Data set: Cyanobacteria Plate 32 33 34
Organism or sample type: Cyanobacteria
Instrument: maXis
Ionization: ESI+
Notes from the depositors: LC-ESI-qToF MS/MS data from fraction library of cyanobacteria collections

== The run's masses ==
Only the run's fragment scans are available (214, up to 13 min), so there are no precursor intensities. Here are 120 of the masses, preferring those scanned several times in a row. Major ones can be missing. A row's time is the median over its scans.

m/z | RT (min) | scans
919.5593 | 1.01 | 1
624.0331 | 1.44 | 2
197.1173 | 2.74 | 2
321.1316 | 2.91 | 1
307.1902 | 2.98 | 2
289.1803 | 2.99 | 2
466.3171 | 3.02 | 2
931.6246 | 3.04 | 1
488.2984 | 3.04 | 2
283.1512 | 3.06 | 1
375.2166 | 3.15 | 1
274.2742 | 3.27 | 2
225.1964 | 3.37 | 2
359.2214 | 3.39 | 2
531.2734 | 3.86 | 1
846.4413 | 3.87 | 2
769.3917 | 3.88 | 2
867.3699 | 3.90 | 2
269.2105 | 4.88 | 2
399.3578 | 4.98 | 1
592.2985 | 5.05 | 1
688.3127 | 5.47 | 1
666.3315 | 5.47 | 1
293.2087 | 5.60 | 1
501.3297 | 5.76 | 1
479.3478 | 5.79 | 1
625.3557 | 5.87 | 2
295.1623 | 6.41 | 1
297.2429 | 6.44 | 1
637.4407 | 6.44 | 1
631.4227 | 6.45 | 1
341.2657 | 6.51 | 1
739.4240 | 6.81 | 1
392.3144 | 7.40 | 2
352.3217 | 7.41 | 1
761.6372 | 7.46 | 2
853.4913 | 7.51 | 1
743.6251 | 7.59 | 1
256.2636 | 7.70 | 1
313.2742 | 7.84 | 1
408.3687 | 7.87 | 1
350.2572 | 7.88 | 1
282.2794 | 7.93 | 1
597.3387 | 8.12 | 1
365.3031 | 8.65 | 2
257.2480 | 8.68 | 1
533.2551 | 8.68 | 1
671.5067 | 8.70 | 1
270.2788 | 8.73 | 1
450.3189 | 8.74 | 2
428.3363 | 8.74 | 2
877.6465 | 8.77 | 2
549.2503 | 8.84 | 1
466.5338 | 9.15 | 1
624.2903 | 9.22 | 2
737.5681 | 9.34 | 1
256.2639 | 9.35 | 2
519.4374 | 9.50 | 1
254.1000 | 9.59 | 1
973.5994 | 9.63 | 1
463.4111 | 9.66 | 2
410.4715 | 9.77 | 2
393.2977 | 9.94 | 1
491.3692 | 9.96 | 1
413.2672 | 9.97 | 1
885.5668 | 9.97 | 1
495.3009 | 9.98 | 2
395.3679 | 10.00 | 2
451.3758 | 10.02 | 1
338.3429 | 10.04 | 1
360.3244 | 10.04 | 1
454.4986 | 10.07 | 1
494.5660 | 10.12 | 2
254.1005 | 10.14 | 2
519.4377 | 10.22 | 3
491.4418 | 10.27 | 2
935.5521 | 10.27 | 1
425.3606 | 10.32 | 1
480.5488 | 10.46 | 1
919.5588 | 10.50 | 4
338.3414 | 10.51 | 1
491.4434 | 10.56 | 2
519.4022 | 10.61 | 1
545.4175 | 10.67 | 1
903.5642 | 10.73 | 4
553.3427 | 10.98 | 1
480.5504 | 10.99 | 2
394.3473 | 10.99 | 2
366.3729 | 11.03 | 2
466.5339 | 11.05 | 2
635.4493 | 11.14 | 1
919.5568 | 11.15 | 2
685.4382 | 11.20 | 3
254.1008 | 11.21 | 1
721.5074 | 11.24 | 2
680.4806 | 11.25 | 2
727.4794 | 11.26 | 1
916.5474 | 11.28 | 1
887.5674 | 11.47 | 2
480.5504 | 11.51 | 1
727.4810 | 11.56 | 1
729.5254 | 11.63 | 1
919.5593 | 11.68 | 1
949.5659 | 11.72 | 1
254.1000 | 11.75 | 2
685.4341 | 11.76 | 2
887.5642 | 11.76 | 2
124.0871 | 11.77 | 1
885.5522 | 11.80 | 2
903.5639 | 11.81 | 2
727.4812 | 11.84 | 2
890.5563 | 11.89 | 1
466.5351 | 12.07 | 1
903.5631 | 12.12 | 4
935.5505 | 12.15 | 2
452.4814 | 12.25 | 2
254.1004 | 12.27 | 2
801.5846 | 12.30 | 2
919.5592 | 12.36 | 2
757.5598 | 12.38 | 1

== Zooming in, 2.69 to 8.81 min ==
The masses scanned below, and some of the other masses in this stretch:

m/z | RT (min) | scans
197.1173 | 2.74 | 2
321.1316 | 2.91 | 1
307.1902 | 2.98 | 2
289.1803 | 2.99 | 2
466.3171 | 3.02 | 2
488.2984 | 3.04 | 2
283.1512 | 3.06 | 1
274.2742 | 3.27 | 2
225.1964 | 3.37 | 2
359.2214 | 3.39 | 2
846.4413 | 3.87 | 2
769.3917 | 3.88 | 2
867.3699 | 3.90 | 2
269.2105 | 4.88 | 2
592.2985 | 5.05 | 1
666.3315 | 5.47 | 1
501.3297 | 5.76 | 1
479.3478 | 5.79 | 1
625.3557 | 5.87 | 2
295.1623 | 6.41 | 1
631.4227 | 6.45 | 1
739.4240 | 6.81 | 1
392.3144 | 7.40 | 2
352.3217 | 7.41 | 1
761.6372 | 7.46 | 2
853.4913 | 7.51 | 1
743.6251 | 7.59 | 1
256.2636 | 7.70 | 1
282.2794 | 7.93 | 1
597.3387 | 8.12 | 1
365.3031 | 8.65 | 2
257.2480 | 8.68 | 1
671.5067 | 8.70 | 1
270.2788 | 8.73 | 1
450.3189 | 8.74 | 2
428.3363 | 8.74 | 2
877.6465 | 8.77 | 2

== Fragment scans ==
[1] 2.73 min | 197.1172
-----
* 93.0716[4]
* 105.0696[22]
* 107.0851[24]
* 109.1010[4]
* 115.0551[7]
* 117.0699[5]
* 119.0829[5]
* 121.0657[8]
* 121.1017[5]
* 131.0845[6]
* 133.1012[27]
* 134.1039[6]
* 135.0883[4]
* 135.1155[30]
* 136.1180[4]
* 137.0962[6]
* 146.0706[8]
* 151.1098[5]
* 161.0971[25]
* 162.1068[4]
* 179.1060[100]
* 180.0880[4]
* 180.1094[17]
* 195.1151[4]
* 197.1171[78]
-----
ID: Likely Loliolide, CC1(C)CC(O)CC2(C)OC(=O)C=C12 (C11H16O3, [M+H]+).
Candidates for C11H16O3 [M+H]+, with the chance of each:
Loliolide, CC1(C)CC(O)CC2(C)OC(=O)C=C12, p=82%
other, p=18%
Fragment ions:
179.1060: C11H15O2+ (H2O lost)
161.0971: C11H13O+ (2 H2O lost)
137.0962: C9H13O+ (C2H4O2 lost)
133.1012: C10H13+ (CH2O2 + H2O lost)
131.0845: C10H11+
121.1017: C9H13+ (C2H4O3 lost)
121.0657: C8H9O+ (C3H8O2 lost)
117.0699: C9H9+
115.0551: C9H7+
107.0851: C8H11+ (C3H6O3 lost)
105.0696: C8H9+ (C3H8O3 lost)

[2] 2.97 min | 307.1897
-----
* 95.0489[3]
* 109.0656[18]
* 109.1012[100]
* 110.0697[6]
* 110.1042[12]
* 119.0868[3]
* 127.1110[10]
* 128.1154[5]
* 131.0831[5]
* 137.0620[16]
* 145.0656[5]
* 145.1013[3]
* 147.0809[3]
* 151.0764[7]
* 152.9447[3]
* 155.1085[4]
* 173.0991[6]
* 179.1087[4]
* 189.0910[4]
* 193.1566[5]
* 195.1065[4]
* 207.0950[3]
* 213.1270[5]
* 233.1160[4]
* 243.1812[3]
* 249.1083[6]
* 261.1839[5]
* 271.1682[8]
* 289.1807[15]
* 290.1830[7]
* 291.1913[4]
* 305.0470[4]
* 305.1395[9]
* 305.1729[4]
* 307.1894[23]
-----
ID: Ion formula C18H27O4+; adduct and structure open. This scan alone may not settle the call.
Candidates for C18H26O4 [M+H]+, with the chance of each:
CC(=O)C=CC=C(C)C(=O)CC12OC1(C)CC(O)CC2(C)C, p=11%
CC1(C)CCCC(C)(C(=O)CCc2ccoc2)C1CC(=O)O, p=3%
other, p=86%
Fragment ions:
307.1894: C18H27O4+ precursor
289.1807: C18H25O3+ (H2O lost)
271.1682: C18H23O2+ (2 H2O lost)
261.1839: C17H25O2+ (CH2O2 lost)
233.1160: C14H17O3+ (C4H10O lost)
213.1270: C15H17O+
145.0656: C10H9O+ (C8H18O3 lost)
127.1110: C8H15O+ (C10H12O3 lost)
109.1012: C8H13+ (C10H14O4 lost)
109.0656: C7H9O+ (C11H18O3 lost)

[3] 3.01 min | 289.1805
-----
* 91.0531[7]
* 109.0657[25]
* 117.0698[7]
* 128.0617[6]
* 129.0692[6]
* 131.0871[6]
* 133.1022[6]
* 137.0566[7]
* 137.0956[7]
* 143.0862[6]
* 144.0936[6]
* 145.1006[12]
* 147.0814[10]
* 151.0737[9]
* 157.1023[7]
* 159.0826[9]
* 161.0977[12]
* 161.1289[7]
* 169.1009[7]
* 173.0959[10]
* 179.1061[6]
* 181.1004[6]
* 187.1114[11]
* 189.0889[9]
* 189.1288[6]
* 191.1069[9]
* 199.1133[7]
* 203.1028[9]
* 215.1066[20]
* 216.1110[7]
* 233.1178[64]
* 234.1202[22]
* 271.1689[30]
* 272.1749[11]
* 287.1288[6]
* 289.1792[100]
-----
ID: Ion formula C18H25O3+; adduct and structure open.
Fragment ions:
289.1792: C18H25O3+ precursor
271.1689: C18H23O2+ (H2O lost)
233.1178: C14H17O3+ (C4H8 lost)
215.1066: C14H15O2+ (C4H10O lost)
191.1069: C12H15O2+ (C6H10O lost)
187.1114: C13H15O+ (C5H10O2 lost)
179.1061: C11H15O2+ (C7H10O lost)
173.0959: C12H13O+ (C6H12O2 lost)
169.1009: C13H13+ (C5H12O3 lost)
147.0814: C10H11O+ (C8H14O2 lost)
145.1006: C11H13+ (C7H12O3 lost)
143.0862: C11H11+ (C7H14O3 lost)
137.0956: C9H13O+ (C9H12O2 lost)
129.0692: C10H9+ (C8H16O3 lost)
117.0698: C9H9+ (C9H16O3 lost)
109.0657: C7H9O+ (C11H16O2 lost)
91.0531: C7H7+ (C11H18O3 lost)

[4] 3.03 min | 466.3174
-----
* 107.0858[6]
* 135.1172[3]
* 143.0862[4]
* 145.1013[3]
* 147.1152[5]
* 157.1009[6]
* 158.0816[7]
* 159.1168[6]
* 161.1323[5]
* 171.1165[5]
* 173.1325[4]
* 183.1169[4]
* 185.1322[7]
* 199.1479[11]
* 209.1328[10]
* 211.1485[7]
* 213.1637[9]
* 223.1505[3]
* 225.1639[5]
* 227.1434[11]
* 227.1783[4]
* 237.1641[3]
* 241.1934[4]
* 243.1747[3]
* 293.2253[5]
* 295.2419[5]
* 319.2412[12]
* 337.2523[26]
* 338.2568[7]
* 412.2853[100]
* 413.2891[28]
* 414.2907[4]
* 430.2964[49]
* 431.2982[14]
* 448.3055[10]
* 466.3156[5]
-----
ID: glycocholic acid, C26H43NO6, [M+H]+, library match (level 2). SMILES CC(CCC(=O)NCC(=O)O)C1CCC2C3C(O)CC4CC(O)CCC4(C)C3CC(O)C12C.
Fragment ions:
466.3156: C26H44NO6+ precursor
448.3055: C26H42NO5+ (H2O lost)
430.2964: C26H40NO4+ (2 H2O lost)
412.2853: C26H38NO3+ (3 H2O lost)
337.2523: C24H33O+
319.2412: C24H31+
243.1747: C17H23O+
241.1934: C18H25+
227.1783: C17H23+
227.1434: C16H19O+
225.1639: C17H21+
213.1637: C16H21+
211.1485: C16H19+
209.1328: C16H17+
199.1479: C15H19+
185.1322: C14H17+
183.1169: C14H15+
173.1325: C13H17+
171.1165: C13H15+
159.1168: C12H15+
158.0816: C7H12NO3+ (*C(C)CCC(=O)NCC(=O)O)
157.1009: C12H13+

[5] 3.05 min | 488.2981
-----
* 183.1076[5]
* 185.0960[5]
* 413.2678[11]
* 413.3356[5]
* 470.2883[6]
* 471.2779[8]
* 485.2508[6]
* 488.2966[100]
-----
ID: Comes out with scan 4, and the two masses fit one molecule, C26H43NO6, as [M+H]+ there and [M+Na]+ here. [M+Na]+ of C26H43NO6; a weak lead is glycocholic acid, CC(CCC(=O)NCC(=O)O)C1CCC2C3C(O)CC4CC(O)CCC4(C)C3CC(O)C12C or something close to it.

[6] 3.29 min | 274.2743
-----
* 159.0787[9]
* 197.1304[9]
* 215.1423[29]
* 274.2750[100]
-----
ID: Ion formula C16H36NO2+; adduct and structure open.

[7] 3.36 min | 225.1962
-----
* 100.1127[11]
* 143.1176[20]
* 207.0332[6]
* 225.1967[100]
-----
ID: Likely Dicyclohexylurea, O=C(NC1CCCCC1)NC1CCCCC1 (C13H24N2O, [M+H]+). Likely class: Organic carbonic acids and derivatives.
Candidates for C13H24N2O [M+H]+, with the chance of each:
Dicyclohexylurea, O=C(NC1CCCCC1)NC1CCCCC1, p=84%
other, p=16%
Fragment ions:
225.1967: C13H25N2O+ precursor
143.1176: C7H15N2O+ (*NC(=O)NC1CCCCC1)
100.1127: C6H14N+ (*NC1CCCCC1)

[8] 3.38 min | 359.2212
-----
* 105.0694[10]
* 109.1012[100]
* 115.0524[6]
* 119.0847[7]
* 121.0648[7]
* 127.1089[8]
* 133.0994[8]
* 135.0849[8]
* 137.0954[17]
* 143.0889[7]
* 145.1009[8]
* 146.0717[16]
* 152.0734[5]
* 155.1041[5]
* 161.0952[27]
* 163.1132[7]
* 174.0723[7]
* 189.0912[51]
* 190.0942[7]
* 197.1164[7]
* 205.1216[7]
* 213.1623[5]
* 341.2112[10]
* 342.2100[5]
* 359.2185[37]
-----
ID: Ion formula C22H31O4+; adduct and structure open.
Fragment ions:
359.2185: C22H31O4+ precursor
341.2112: C22H29O3+ (H2O lost)
213.1623: C16H21+ (C6H10O4 lost)
205.1216: C13H17O2+ (C9H14O2 lost)
197.1164: C11H17O3+ (C11H14O lost)
189.0912: C12H13O2+ (C10H18O2 lost)
161.0952: C11H13O+ (C11H18O3 lost)
146.0717: C10H10O+•
145.1009: C11H13+
137.0954: C9H13O+
121.0648: C8H9O+
119.0847: C9H11+
109.1012: C8H13+
105.0694: C8H9+

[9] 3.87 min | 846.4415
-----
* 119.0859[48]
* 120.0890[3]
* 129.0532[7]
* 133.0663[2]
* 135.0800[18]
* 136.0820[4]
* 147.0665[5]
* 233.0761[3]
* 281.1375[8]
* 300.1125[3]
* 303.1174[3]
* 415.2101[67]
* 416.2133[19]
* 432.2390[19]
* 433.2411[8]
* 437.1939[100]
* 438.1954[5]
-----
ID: Best ion formula, uncertain: C48H64NO12+. Another ion of the same compound would help confirm this.
Fragment ions:
437.1939: C26H29O6+
432.2390: C24H34NO6+
415.2101: C24H31O6+
281.1375: C15H21O5+
135.0800: C9H11O+
119.0859: C9H11+

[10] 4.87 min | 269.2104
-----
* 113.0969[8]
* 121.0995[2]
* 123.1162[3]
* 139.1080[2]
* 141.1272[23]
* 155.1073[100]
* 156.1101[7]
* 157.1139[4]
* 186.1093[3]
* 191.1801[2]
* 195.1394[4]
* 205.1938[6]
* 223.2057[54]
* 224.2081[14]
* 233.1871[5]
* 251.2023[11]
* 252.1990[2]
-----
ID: Ion formula C16H29O3+; adduct and structure open.
Fragment ions:
223.2057: C15H27O+ (CH2O2 lost)
205.1938: C15H25+ (CH2O2 + H2O lost)
155.1073: C9H15O2+ (C7H14O lost)
141.1272: C9H17O+ (C7H12O2 lost)
113.0969: C7H13O+ (C9H16O2 lost)

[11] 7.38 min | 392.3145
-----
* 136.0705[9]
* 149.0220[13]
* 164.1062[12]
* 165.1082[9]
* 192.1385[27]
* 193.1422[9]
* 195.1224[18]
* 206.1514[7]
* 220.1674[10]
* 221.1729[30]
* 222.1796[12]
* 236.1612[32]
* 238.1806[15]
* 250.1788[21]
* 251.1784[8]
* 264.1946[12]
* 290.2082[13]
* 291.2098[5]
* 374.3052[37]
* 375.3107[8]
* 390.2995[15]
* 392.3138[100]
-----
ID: Best ion formula, uncertain: C24H42NO3+. This scan alone may not settle the call.

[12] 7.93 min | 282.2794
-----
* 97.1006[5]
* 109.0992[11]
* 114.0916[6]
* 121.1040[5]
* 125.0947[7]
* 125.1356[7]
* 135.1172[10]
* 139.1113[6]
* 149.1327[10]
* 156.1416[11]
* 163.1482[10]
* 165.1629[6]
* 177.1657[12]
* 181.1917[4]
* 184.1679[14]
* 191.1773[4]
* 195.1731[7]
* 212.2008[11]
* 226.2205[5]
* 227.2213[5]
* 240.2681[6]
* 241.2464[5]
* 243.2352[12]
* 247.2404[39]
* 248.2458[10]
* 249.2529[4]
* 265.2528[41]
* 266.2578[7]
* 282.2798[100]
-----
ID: C18H36NO+; most likely C18H35NO as [M+H]+. No structure assigned.
Fragment ions:
282.2798: C18H36NO+ precursor
265.2528: C18H33O+ (NH3 lost)
247.2404: C18H31+ (H2O + NH3 lost)
240.2681: C16H34N+ (C2H2O lost)
212.2008: C13H26NO+ (C5H10 lost)
195.1731: C13H23O+ (C5H13N lost)
165.1629: C12H21+ (C6H15NO lost)
149.1327: C11H17+
139.1113: C9H15O+ (C9H21N lost)
135.1172: C10H15+
114.0916: C6H12NO+ (C12H24 lost)
97.1006: C7H13+ (C11H23NO lost)

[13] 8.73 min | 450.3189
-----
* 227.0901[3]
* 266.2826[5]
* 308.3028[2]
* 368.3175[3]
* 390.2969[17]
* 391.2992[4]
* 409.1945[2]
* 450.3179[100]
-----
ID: C24H45NNaO5+; most likely C24H45NO5 as [M+Na]+. No structure assigned. Likely class: Carboxylic acids and derivatives.
Candidates for C24H45NO5 [M+Na]+, with the chance of each:
[(2S,3R)-2-acetamido-3-acetyloxyoctadecyl] acetate, CCCCCCCCCCCCCCCC(OC(C)=O)C(COC(C)=O)NC(C)=O, p=48%
CC(=O)NC(CCC(C)CCCC(C)CCCC(C)C)(COC(C)=O)COC(C)=O, p=17%
other, p=35%
Fragment ions:
450.3179: C24H45NNaO5+ precursor
390.2969: C22H41NNaO3+ (C2H4O2 lost)
368.3175: C22H42NO3+ (C2H3NaO2 lost)
266.2826: C18H36N+ (C6H9NaO5 lost)

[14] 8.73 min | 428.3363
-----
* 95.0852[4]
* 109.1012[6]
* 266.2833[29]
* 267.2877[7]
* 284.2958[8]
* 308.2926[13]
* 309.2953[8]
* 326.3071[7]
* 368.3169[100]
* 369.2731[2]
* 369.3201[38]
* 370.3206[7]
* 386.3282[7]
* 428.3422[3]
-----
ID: Comes out with scan 13, and the two masses fit one molecule, C24H45NO5, as [M+Na]+ there and [M+H]+ here. That would make the ion C24H46NO5+.
Candidates for C24H45NO5 [M+H]+, with the chance of each:
[(2S,3R)-2-acetamido-3-acetyloxyoctadecyl] acetate, CCCCCCCCCCCCCCCC(OC(C)=O)C(COC(C)=O)NC(C)=O, p=41%
[2-acetamido-2-(acetyloxymethyl)heptadecyl] acetate, CCCCCCCCCCCCCCCC(COC(C)=O)(COC(C)=O)NC(C)=O, p=8%
CC(=O)NC(CCC(C)CCCC(C)CCCC(C)C)(COC(C)=O)COC(C)=O, p=6%
other, p=45%
Fragment ions:
386.3282: C22H44NO4+ (C2H2O lost)
368.3169: C22H42NO3+ (C2H4O2 lost)
326.3071: C20H40NO2+ (C4H6O3 lost)
308.2926: C20H38NO+ (C4H8O4 lost)
284.2958: C18H38NO+ (C6H8O4 lost)
266.2833: C18H36N+ (C6H10O5 lost)
109.1012: C8H13+

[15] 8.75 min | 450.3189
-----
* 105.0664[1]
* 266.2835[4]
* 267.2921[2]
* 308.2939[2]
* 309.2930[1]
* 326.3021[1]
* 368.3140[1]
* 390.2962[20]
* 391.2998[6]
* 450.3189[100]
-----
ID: C24H45NNaO5+; most likely C24H45NO5 as [M+Na]+. No structure assigned.
Candidates for C24H45NO5 [M+Na]+, with the chance of each:
[(2S,3R)-2-acetamido-3-acetyloxyoctadecyl] acetate, CCCCCCCCCCCCCCCC(OC(C)=O)C(COC(C)=O)NC(C)=O, p=48%
CC(=O)NC(CCC(C)CCCC(C)CCCC(C)C)(COC(C)=O)COC(C)=O, p=17%
other, p=35%
Fragment ions:
450.3189: C24H45NNaO5+ precursor
390.2962: C22H41NNaO3+ (C2H4O2 lost)
266.2835: C18H36N+ (C6H9NaO5 lost)

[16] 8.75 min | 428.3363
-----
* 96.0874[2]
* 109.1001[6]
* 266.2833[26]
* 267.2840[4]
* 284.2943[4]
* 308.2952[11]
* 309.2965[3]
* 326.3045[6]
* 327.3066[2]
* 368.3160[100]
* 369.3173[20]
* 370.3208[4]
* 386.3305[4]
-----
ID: Comes out with scan 13, and together they fit one molecule, C24H45NO5, as [M+Na]+ there and [M+H]+ here. The ion is then C24H46NO5+.
Candidates for C24H45NO5 [M+H]+, with the chance of each:
[(2S,3R)-2-acetamido-3-acetyloxyoctadecyl] acetate, CCCCCCCCCCCCCCCC(OC(C)=O)C(COC(C)=O)NC(C)=O, p=41%
[2-acetamido-2-(acetyloxymethyl)heptadecyl] acetate, CCCCCCCCCCCCCCCC(COC(C)=O)(COC(C)=O)NC(C)=O, p=8%
CC(=O)NC(CCC(C)CCCC(C)CCCC(C)C)(COC(C)=O)COC(C)=O, p=6%
other, p=45%
Fragment ions:
368.3160: C22H42NO3+ (C2H4O2 lost)
326.3045: C20H40NO2+ (C4H6O3 lost)
308.2952: C20H38NO+ (C4H8O4 lost)
284.2943: C18H38NO+ (C6H8O4 lost)
266.2833: C18H36N+ (C6H10O5 lost)
109.1001: C8H13+

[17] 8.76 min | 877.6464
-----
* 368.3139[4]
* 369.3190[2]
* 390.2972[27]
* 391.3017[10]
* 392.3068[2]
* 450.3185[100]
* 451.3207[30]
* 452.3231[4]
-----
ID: Elutes with scan 13, and together they fit one molecule, C24H45NO5, as [M+Na]+ there and [2M+Na]+ here. The ion is then C48H90N2NaO10+.
Fragment ions:
390.2972: C22H41NNaO3+

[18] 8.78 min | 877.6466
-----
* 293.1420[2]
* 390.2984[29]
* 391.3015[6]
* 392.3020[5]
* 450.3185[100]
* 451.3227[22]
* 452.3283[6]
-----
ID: Elutes with scan 13, and the two masses fit one molecule, C24H45NO5, as [M+Na]+ there and [2M+Na]+ here. That would make the ion C48H90N2NaO10+.

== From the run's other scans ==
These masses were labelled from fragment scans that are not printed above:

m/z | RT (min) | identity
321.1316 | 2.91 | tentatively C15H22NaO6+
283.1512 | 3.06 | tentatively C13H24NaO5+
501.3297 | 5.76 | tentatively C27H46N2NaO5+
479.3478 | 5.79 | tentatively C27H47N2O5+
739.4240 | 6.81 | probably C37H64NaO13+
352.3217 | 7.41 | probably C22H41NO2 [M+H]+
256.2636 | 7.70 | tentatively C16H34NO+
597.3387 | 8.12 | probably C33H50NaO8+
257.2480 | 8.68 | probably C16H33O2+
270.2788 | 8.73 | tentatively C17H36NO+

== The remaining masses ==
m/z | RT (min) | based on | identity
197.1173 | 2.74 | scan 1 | likely Loliolide, C11H16O3 [M+H]+
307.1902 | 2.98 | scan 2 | probably C18H27O4+
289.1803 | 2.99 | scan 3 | C18H25O3+
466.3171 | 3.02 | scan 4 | putatively glycocholic acid, C26H43NO6 [M+H]+
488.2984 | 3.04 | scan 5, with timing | probably [M+Na]+ of the molecule that gives 466.3171 (putatively glycocholic acid)
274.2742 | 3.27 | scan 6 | probably C16H36NO2+
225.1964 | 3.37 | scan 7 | likely Dicyclohexylurea, C13H24N2O [M+H]+, usually a lab contaminant
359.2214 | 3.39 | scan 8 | C22H31O4+
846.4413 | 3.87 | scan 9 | tentatively C48H64NO12+
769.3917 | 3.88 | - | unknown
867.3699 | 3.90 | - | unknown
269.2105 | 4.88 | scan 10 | C16H29O3+
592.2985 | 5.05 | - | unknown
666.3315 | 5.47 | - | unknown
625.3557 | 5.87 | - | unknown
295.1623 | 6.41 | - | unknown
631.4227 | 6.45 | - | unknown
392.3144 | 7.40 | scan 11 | tentatively C24H42NO3+
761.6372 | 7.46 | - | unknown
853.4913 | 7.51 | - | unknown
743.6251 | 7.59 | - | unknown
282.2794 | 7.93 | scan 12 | probably C18H35NO [M+H]+
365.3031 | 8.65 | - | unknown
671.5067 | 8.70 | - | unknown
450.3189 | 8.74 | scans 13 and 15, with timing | probably [M+Na]+ of the molecule that gives 428.3363 (C24H45NO5)
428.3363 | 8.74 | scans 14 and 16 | probably C24H45NO5 [M+H]+
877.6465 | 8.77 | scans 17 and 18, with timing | probably [2M+Na]+ of the molecule that gives 428.3363 (C24H45NO5)

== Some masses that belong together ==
- At 3.02 min, 2 masses probably come from one molecule, putatively glycocholic acid (C26H43NO6): 466.3171 [M+H]+ and 488.2984 [M+Na]+.
- At 8.74 min, 3 masses probably come from one molecule, C24H45NO5: 428.3363 [M+H]+, 450.3189 [M+Na]+ and 877.6465 [2M+Na]+.